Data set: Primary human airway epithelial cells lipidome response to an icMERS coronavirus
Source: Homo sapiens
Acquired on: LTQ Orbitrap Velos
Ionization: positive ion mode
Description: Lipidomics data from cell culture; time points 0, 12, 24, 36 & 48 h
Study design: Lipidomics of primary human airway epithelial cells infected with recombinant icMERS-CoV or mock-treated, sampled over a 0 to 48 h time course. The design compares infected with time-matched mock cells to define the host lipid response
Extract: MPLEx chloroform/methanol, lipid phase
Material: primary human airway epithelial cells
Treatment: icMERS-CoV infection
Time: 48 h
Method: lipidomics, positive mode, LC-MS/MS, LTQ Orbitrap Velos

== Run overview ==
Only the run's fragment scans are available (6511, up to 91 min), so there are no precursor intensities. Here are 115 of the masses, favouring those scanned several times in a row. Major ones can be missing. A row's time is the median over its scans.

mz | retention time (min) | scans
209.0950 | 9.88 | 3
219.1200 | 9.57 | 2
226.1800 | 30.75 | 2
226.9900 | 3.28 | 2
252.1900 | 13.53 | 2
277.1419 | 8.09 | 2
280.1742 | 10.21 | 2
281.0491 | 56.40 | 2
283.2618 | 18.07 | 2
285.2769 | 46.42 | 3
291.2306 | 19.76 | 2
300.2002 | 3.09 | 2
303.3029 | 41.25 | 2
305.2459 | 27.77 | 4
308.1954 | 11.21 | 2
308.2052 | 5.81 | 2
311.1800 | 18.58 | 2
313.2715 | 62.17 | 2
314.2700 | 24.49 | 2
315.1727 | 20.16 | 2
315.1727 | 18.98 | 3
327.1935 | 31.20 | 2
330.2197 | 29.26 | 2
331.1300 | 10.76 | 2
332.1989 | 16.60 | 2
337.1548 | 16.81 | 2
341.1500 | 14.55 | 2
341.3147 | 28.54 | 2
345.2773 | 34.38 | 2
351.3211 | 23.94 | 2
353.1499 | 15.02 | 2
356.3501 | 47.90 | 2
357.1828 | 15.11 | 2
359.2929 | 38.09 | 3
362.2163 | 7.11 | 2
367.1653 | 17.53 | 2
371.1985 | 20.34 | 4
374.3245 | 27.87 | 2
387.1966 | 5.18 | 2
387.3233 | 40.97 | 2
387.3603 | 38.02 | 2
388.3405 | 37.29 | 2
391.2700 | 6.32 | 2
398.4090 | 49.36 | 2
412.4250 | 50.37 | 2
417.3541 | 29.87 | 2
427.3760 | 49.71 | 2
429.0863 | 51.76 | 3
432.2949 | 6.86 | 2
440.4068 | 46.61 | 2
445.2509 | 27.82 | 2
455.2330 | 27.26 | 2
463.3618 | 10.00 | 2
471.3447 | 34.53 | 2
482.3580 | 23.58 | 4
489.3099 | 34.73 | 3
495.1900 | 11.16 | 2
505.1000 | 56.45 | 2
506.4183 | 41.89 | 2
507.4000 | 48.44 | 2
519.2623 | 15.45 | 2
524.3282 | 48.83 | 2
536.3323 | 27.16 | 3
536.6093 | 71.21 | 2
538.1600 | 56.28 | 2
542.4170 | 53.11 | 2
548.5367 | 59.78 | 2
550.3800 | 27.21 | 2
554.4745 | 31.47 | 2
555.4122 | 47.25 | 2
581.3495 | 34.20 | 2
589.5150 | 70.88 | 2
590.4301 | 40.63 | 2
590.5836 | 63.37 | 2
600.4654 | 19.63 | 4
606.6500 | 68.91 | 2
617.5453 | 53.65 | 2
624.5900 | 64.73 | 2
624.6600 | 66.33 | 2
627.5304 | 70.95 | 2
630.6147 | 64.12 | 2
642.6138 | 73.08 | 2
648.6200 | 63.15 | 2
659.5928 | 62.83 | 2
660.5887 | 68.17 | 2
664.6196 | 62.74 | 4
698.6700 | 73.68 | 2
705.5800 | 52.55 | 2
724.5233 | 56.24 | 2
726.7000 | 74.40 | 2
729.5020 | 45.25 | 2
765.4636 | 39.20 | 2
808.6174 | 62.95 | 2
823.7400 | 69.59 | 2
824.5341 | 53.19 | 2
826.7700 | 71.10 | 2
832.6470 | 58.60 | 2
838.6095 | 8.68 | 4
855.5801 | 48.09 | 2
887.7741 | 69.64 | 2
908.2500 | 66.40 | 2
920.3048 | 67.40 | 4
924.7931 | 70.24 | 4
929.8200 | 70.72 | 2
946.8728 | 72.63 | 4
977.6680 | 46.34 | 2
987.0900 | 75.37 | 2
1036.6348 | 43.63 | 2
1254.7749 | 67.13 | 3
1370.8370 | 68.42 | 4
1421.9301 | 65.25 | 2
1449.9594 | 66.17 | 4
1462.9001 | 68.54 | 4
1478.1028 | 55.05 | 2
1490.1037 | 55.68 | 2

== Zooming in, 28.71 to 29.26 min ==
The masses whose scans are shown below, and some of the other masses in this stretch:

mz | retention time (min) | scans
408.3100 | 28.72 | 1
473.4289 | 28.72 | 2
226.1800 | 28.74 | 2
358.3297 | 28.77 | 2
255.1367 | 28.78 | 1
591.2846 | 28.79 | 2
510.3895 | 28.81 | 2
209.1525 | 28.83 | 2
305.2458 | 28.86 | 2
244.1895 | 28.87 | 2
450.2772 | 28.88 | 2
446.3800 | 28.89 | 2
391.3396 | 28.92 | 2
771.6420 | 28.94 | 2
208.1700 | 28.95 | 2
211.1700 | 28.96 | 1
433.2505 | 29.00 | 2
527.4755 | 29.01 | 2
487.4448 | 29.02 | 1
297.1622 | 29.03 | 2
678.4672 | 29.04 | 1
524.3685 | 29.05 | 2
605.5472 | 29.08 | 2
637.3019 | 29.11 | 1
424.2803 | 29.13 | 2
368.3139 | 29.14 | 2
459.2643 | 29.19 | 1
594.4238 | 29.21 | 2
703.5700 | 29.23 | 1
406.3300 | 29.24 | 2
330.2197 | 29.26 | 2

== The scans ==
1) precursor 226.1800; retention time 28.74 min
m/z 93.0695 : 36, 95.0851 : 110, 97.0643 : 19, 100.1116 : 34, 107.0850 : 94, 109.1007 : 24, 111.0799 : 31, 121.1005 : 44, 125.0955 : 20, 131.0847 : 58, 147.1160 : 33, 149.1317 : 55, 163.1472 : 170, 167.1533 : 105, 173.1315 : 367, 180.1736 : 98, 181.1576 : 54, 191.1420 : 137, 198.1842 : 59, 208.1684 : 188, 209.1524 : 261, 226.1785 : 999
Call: The ion is C13H24NO2+.
Annotated peaks:
226.1785 precursor
209.1524 C13H21O2+ (loss of NH3)
208.1684 C13H22NO+ (loss of H2O)
198.1842 C12H24NO+ (loss of CO)
191.1420 C13H19O+ (loss of H2O + NH3)
181.1576 C12H21O+ (loss of CH3NO)
180.1736 C12H22N+ (loss of CH2O2)
173.1315 C13H17+ (loss of 2 H2O + NH3)
163.1472 C12H19+ (loss of CH5NO2)
149.1317 C11H17+ (loss of C2H7NO2)
147.1160 C11H15+
131.0847 C10H11+
125.0955 C8H13O+ (loss of C5H11NO)
121.1005 C9H13+ (loss of C4H11NO2)
111.0799 C7H11O+ (loss of C6H13NO)
109.1007 C8H13+ (loss of C5H11NO2)
107.0850 C8H11+ (loss of C5H13NO2)
100.1116 C6H14N+ (loss of C7H10O2)
97.0643 C6H9O+ (loss of C7H15NO)
95.0851 C7H11+ (loss of C6H13NO2)
93.0695 C7H9+ (loss of C6H15NO2)

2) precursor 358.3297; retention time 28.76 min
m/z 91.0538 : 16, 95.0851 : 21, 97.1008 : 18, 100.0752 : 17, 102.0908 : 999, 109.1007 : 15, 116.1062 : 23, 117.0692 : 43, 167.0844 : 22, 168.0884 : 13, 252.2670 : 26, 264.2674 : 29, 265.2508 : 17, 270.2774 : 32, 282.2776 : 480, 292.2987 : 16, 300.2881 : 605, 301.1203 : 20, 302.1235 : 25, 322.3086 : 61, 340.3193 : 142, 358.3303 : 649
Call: Likely formula C21H43NO3 ([M+H]+, ion C21H44NO3+).
Candidates for C21H43NO3 [M+H]+, with the chance of each:
CCCCCCCCCCCCCCC1OC(C)(C)OC1C(N)CO (0.14)
CCCCCCCCCCCCCCC(O)C1OC(C)(C)OCC1N (0.06)
other (0.80)
Annotated peaks:
358.3303 precursor
340.3193 C21H42NO2+ (loss of H2O)
322.3086 C21H40NO+ (loss of 2 H2O)
300.2881 C18H38NO2+ (loss of C3H6O)
282.2776 C18H36NO+ (loss of C3H8O2)
117.0692 C9H9+
102.0908 C5H12NO+

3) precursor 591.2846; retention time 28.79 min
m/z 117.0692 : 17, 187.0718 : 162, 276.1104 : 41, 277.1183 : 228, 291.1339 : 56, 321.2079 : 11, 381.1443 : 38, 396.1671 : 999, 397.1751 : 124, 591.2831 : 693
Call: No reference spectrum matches. Candidate ion formulas, none certain: C28H44N2NaO10+ 0.09.

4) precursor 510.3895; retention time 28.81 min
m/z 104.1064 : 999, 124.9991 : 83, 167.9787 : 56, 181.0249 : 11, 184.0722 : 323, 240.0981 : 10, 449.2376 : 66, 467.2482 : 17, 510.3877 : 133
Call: C26H56NO6P, seen as [M+H]+: LPC O-18:0. Branching and the place of the chain on the backbone are not determined.
Annotated peaks:
510.3877 precursor
240.0981 C8H19NO5P+
184.0722 C5H15NO4P+
181.0249 C5H10O5P+
124.9991 C2H6O4P+
104.1064 C5H14NO+

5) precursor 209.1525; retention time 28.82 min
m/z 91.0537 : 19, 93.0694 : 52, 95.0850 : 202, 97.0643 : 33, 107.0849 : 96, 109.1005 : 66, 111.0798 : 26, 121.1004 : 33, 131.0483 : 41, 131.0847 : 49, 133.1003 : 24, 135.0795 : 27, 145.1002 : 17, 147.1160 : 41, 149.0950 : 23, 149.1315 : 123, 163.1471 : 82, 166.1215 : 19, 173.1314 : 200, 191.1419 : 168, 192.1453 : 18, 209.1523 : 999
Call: The ion is C13H21O2+.
Annotated peaks:
209.1523 precursor
191.1419 C13H19O+ (loss of H2O)
173.1314 C13H17+ (loss of 2 H2O)
163.1471 C12H19+ (loss of CH2O2)
149.1315 C11H17+ (loss of C2H4O2)
149.0950 C10H13O+ (loss of C3H8O)
147.1160 C11H15+ (loss of C2H6O2)
145.1002 C11H13+
135.0795 C9H11O+ (loss of C4H10O)
133.1003 C10H13+ (loss of C3H8O2)
131.0847 C10H11+
121.1004 C9H13+ (loss of C4H8O2)
111.0798 C7H11O+ (loss of C6H10O)
109.1005 C8H13+ (loss of C5H8O2)
107.0849 C8H11+ (loss of C5H10O2)
97.0643 C6H9O+ (loss of C7H12O)
95.0850 C7H11+ (loss of C6H10O2)
93.0694 C7H9+ (loss of C6H12O2)
91.0537 C7H7+ (loss of C6H14O2)

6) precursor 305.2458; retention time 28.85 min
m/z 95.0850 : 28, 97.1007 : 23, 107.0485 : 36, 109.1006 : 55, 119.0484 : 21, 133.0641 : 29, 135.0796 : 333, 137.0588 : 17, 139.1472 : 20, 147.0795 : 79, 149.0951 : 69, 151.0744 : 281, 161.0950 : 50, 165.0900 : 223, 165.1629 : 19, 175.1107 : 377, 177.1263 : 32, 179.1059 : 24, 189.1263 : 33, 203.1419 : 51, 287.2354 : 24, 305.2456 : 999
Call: The ion is C20H33O2+.
Annotated peaks:
305.2456 precursor
287.2354 C20H31O+ (loss of H2O)
203.1419 C14H19O+ (loss of C6H14O)
189.1263 C13H17O+ (loss of C7H16O)
179.1059 C11H15O2+ (loss of C9H18)
177.1263 C12H17O+ (loss of C8H16O)
175.1107 C12H15O+ (loss of C8H18O)
165.1629 C12H21+ (loss of C8H12O2)
165.0900 C10H13O2+ (loss of C10H20)
161.0950 C11H13O+ (loss of C9H20O)
151.0744 C9H11O2+ (loss of C11H22)
149.0951 C10H13O+ (loss of C10H20O)
147.0795 C10H11O+ (loss of C10H22O)
139.1472 C10H19+ (loss of C10H14O2)
137.0588 C8H9O2+ (loss of C12H24)
135.0796 C9H11O+ (loss of C11H22O)
133.0641 C9H9O+ (loss of C11H24O)
119.0484 C8H7O+ (loss of C12H26O)
109.1006 C8H13+ (loss of C12H20O2)
107.0485 C7H7O+ (loss of C13H26O)
97.1007 C7H13+
95.0850 C7H11+

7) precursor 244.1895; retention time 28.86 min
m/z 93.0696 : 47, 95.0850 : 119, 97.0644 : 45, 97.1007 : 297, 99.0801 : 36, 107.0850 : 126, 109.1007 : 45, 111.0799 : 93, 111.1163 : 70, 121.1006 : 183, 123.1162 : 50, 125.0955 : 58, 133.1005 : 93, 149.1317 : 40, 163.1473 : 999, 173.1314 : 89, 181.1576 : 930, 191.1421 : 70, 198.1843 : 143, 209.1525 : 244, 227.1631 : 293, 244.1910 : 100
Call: The ion is C13H26NO3+.
Annotated peaks:
244.1910 precursor
227.1631 C13H23O3+ (loss of NH3)
209.1525 C13H21O2+ (loss of H2O + NH3)
198.1843 C12H24NO+ (loss of CH2O2)
191.1421 C13H19O+ (loss of 2 H2O + NH3)
181.1576 C12H21O+ (loss of CH5NO2)
173.1314 C13H17+
163.1473 C12H19+
133.1005 C10H13+
125.0955 C8H13O+ (loss of C5H13NO2)
123.1162 C9H15+ (loss of C4H11NO3)
121.1006 C9H13+
111.1163 C8H15+ (loss of C5H11NO3)
111.0799 C7H11O+ (loss of C6H15NO2)
109.1007 C8H13+ (loss of C5H13NO3)
107.0850 C8H11+
97.1007 C7H13+ (loss of C6H13NO3)
97.0644 C6H9O+ (loss of C7H17NO2)
95.0850 C7H11+ (loss of C6H15NO3)
93.0696 C7H9+

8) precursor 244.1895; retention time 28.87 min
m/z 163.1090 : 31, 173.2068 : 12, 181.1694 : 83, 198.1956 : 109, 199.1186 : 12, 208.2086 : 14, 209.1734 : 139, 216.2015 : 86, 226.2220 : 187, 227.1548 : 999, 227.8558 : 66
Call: Best ion formula, uncertain: C13H26NO3+. Some main peaks are unassigned, so the spectrum may be mixed.

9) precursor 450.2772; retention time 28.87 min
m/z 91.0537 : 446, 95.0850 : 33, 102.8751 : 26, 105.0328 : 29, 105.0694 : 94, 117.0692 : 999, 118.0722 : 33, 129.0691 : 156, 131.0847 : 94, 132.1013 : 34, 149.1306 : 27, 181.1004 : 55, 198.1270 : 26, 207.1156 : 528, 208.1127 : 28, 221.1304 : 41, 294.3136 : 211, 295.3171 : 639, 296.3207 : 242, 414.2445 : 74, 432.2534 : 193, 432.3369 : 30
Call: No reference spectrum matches. No confident formula. Small ions: 131.0847 C10H11+, 129.0691 C10H9+, 117.0692 C9H9+, 105.0694 C8H9+, 91.0537 C7H7+.

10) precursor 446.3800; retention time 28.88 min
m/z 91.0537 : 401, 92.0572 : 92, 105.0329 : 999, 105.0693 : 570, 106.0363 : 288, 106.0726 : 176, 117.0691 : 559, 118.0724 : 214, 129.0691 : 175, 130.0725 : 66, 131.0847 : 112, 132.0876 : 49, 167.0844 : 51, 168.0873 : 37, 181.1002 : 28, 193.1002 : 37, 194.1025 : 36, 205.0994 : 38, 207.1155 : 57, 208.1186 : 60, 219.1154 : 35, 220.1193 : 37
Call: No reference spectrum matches. Candidate ion formulas, none certain: C25H52NO5+ 0.10. Small ions: 131.0847 C10H11+, 129.0691 C10H9+, 117.0691 C9H9+, 105.0693 C8H9+, 91.0537 C7H7+.

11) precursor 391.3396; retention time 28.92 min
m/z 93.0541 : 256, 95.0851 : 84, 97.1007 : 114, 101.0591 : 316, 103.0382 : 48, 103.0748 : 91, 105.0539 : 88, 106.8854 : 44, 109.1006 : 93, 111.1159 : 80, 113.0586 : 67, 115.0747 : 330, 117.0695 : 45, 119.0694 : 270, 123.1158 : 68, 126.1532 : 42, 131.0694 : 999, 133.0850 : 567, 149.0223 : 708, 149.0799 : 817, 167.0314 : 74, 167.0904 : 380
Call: Likely formula C22H46O5 ([M+H]+, ion C22H47O5+).
Candidates for C22H46O5 [M+H]+, with the chance of each:
CC(C)CCCC(C)CCCC(C)CCCOCC(O)COCC(O)CO (0.28)
3-(3-hexadecoxy-2-hydroxypropoxy)propane-1,2-diol, CCCCCCCCCCCCCCCCOCC(O)COCC(O)CO (0.13)
CCCCC(CC)COCC(O)COCC(O)COCC(CC)CCCC (0.07)
other (0.52)
Annotated peaks:
167.0904 C6H15O5+
149.0799 C6H13O4+
131.0694 C6H11O3+
123.1158 C9H15+
119.0694 C5H11O3+
117.0695 C9H9+
115.0747 C6H11O2+
113.0586 C6H9O2+
111.1159 C8H15+
109.1006 C8H13+
105.0539 C4H9O3+
103.0748 C5H11O2+
103.0382 C4H7O3+
101.0591 C5H9O2+
97.1007 C7H13+
95.0851 C7H11+
93.0541 C3H9O3+

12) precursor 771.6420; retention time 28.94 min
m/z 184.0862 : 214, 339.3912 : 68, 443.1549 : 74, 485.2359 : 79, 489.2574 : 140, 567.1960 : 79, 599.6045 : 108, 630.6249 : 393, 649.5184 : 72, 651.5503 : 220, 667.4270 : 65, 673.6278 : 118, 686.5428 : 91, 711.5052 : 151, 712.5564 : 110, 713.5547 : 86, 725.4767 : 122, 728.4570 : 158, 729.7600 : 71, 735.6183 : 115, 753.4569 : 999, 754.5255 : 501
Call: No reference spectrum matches. No confident formula. Precursor loses 2 H2O to 735.6183, C2H8NO4P to 630.6249.

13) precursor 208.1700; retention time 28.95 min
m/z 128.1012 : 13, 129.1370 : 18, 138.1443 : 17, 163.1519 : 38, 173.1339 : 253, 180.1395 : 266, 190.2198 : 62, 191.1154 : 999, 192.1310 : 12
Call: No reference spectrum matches. No confident formula. Precursor loses C2H4 to 180.1395, H2O + NH3 to 173.1339.

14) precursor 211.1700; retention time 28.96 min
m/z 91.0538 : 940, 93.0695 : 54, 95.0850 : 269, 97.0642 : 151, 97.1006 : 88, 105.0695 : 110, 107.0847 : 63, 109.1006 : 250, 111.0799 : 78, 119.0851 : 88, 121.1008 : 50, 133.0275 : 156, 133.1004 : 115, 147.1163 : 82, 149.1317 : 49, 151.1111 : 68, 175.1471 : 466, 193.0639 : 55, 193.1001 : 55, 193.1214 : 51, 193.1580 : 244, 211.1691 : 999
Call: Likely formula C13H22O2 ([M+H]+, ion C13H23O2+).
Annotated peaks:
211.1691 precursor
193.1580 C13H21O+ (loss of H2O)
175.1471 C13H19+ (loss of 2 H2O)
151.1111 C10H15O+ (loss of C3H8O)
149.1317 C11H17+ (loss of C2H6O2)
147.1163 C11H15+
133.1004 C10H13+
121.1008 C9H13+ (loss of C4H10O2)
111.0799 C7H11O+ (loss of C6H12O)
109.1006 C8H13+ (loss of C5H10O2)
107.0847 C8H11+ (loss of C5H12O2)
105.0695 C8H9+
97.1006 C7H13+ (loss of C6H10O2)
97.0642 C6H9O+ (loss of C7H14O)
95.0850 C7H11+ (loss of C6H12O2)
93.0695 C7H9+ (loss of C6H14O2)
91.0538 C7H7+

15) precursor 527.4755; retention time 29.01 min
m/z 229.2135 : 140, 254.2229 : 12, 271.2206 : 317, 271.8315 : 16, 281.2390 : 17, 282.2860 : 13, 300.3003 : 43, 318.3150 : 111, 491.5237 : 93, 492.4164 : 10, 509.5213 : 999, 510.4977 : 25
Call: The ion is C31H63N2O4+. This scan alone may not settle the call. Some main peaks are unassigned, so the spectrum may be mixed.

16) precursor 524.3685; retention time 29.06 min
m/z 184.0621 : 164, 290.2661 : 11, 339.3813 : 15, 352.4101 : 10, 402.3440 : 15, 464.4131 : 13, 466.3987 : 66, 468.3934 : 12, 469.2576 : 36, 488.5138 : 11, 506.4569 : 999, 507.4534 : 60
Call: Best ion formula, uncertain: C26H55NO7P+. This scan alone may not settle the call. Some main peaks are unassigned, so the spectrum may be mixed.

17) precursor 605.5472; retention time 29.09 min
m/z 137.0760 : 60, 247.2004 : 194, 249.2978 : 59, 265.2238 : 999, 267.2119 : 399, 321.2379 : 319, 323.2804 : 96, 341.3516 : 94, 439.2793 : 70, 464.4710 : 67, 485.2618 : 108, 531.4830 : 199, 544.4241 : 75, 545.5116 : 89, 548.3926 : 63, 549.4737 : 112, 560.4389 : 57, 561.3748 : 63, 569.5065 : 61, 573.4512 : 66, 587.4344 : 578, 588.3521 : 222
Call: The ion is C39H73O4+. This scan alone may not settle the call.

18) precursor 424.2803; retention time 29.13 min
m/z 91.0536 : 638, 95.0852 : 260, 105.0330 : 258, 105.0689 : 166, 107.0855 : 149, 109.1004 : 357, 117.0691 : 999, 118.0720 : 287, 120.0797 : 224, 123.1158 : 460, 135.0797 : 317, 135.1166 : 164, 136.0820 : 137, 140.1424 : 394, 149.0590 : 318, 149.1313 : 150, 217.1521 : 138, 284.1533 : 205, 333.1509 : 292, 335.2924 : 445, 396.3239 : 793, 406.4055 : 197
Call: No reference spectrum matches. No confident formula. Small ions: 149.1313 C11H17+, 140.1424 C9H18N+, 135.1166 C10H15+, 123.1158 C9H15+, 120.0797 C8H10N+, 117.0691 C9H9+, 109.1004 C8H13+, 107.0855 C8H11+, 105.0689 C8H9+, 95.0852 C7H11+, 91.0536 C7H7+.

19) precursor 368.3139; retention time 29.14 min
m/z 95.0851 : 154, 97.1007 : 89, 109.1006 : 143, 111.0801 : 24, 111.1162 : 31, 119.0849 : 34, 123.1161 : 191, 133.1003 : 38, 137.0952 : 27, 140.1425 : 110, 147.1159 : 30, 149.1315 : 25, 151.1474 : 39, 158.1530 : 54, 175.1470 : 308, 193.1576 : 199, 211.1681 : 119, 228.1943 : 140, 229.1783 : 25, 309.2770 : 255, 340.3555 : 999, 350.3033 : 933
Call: The ion is C22H42NO3+.
Annotated peaks:
350.3033 C22H40NO2+ (loss of H2O)
309.2770 C20H37O2+ (loss of C2H5NO)
228.1943 C13H26NO2+ (loss of C9H16O)
211.1681 C13H23O2+ (loss of C9H19NO)
193.1576 C13H21O+ (loss of C9H21NO2)
175.1470 C13H19+
158.1530 C9H20NO+
140.1425 C9H18N+
123.1161 C9H15+
109.1006 C8H13+
97.1007 C7H13+
95.0851 C7H11+

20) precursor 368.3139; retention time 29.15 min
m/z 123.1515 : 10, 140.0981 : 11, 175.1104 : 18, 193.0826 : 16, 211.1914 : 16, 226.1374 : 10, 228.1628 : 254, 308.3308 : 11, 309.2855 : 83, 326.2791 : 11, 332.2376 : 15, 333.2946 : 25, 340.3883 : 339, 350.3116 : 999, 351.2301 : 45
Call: The ion is C22H42NO3+. This scan alone may not settle the call. Some main peaks are unassigned, so the spectrum may be mixed.

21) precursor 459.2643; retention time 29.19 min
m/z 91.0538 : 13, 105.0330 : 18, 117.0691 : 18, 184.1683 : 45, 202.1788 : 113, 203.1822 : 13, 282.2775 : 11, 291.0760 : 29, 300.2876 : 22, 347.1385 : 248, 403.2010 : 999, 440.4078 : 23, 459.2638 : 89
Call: Best ion formula, uncertain: C27H40O4P+.
Annotated peaks:
459.2638 precursor
403.2010 C23H32O4P+ (loss of C4H8)
347.1385 C19H24O4P+ (loss of C8H16)

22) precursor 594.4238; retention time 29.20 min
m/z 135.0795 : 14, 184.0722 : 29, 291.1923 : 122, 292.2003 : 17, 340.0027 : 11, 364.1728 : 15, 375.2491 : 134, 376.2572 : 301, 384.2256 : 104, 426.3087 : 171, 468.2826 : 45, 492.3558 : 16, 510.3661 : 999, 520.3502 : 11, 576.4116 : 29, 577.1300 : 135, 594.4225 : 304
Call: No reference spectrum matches. Candidate ion formulas, none certain: C34H61NO5P+ 0.42.

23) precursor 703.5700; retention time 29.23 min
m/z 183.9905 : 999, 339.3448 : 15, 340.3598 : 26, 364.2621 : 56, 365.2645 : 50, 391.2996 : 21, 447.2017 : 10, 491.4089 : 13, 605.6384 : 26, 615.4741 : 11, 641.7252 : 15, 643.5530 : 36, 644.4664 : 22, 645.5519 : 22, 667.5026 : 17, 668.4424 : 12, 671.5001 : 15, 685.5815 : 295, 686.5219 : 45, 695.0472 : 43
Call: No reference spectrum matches. Candidate ion formulas, none certain: C39H80N2O6P+ 0.10.

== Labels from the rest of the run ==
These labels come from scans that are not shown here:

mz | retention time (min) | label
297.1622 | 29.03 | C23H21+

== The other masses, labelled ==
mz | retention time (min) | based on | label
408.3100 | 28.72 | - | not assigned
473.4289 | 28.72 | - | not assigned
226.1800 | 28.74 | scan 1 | C13H24NO2+
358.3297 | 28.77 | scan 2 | probably C21H43NO3 [M+H]+
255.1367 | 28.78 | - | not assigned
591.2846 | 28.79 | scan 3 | not assigned
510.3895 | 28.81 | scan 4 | putatively LPC O-18:0, C26H56NO6P [M+H]+
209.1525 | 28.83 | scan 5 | C13H21O2+
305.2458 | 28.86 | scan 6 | C20H33O2+
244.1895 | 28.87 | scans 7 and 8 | C13H26NO3+
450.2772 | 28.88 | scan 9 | not assigned
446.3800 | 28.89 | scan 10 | not assigned
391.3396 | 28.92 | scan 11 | probably C22H46O5 [M+H]+
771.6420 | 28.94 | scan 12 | not assigned
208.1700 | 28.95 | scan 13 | not assigned
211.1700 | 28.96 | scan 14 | probably C13H22O2 [M+H]+
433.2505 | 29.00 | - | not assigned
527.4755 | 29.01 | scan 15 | probably C31H63N2O4+ (the spectrum may be mixed)
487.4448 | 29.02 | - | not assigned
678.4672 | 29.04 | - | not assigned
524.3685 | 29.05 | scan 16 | tentatively C26H55NO7P+ (the spectrum may be mixed)
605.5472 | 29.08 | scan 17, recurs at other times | probably C39H73O4+ (perhaps background, or a peak's tail)
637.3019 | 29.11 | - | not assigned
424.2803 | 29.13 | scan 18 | not assigned
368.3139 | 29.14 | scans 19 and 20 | C22H42NO3+
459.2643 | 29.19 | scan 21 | tentatively C27H40O4P+
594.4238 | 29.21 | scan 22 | not assigned
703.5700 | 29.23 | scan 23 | not assigned
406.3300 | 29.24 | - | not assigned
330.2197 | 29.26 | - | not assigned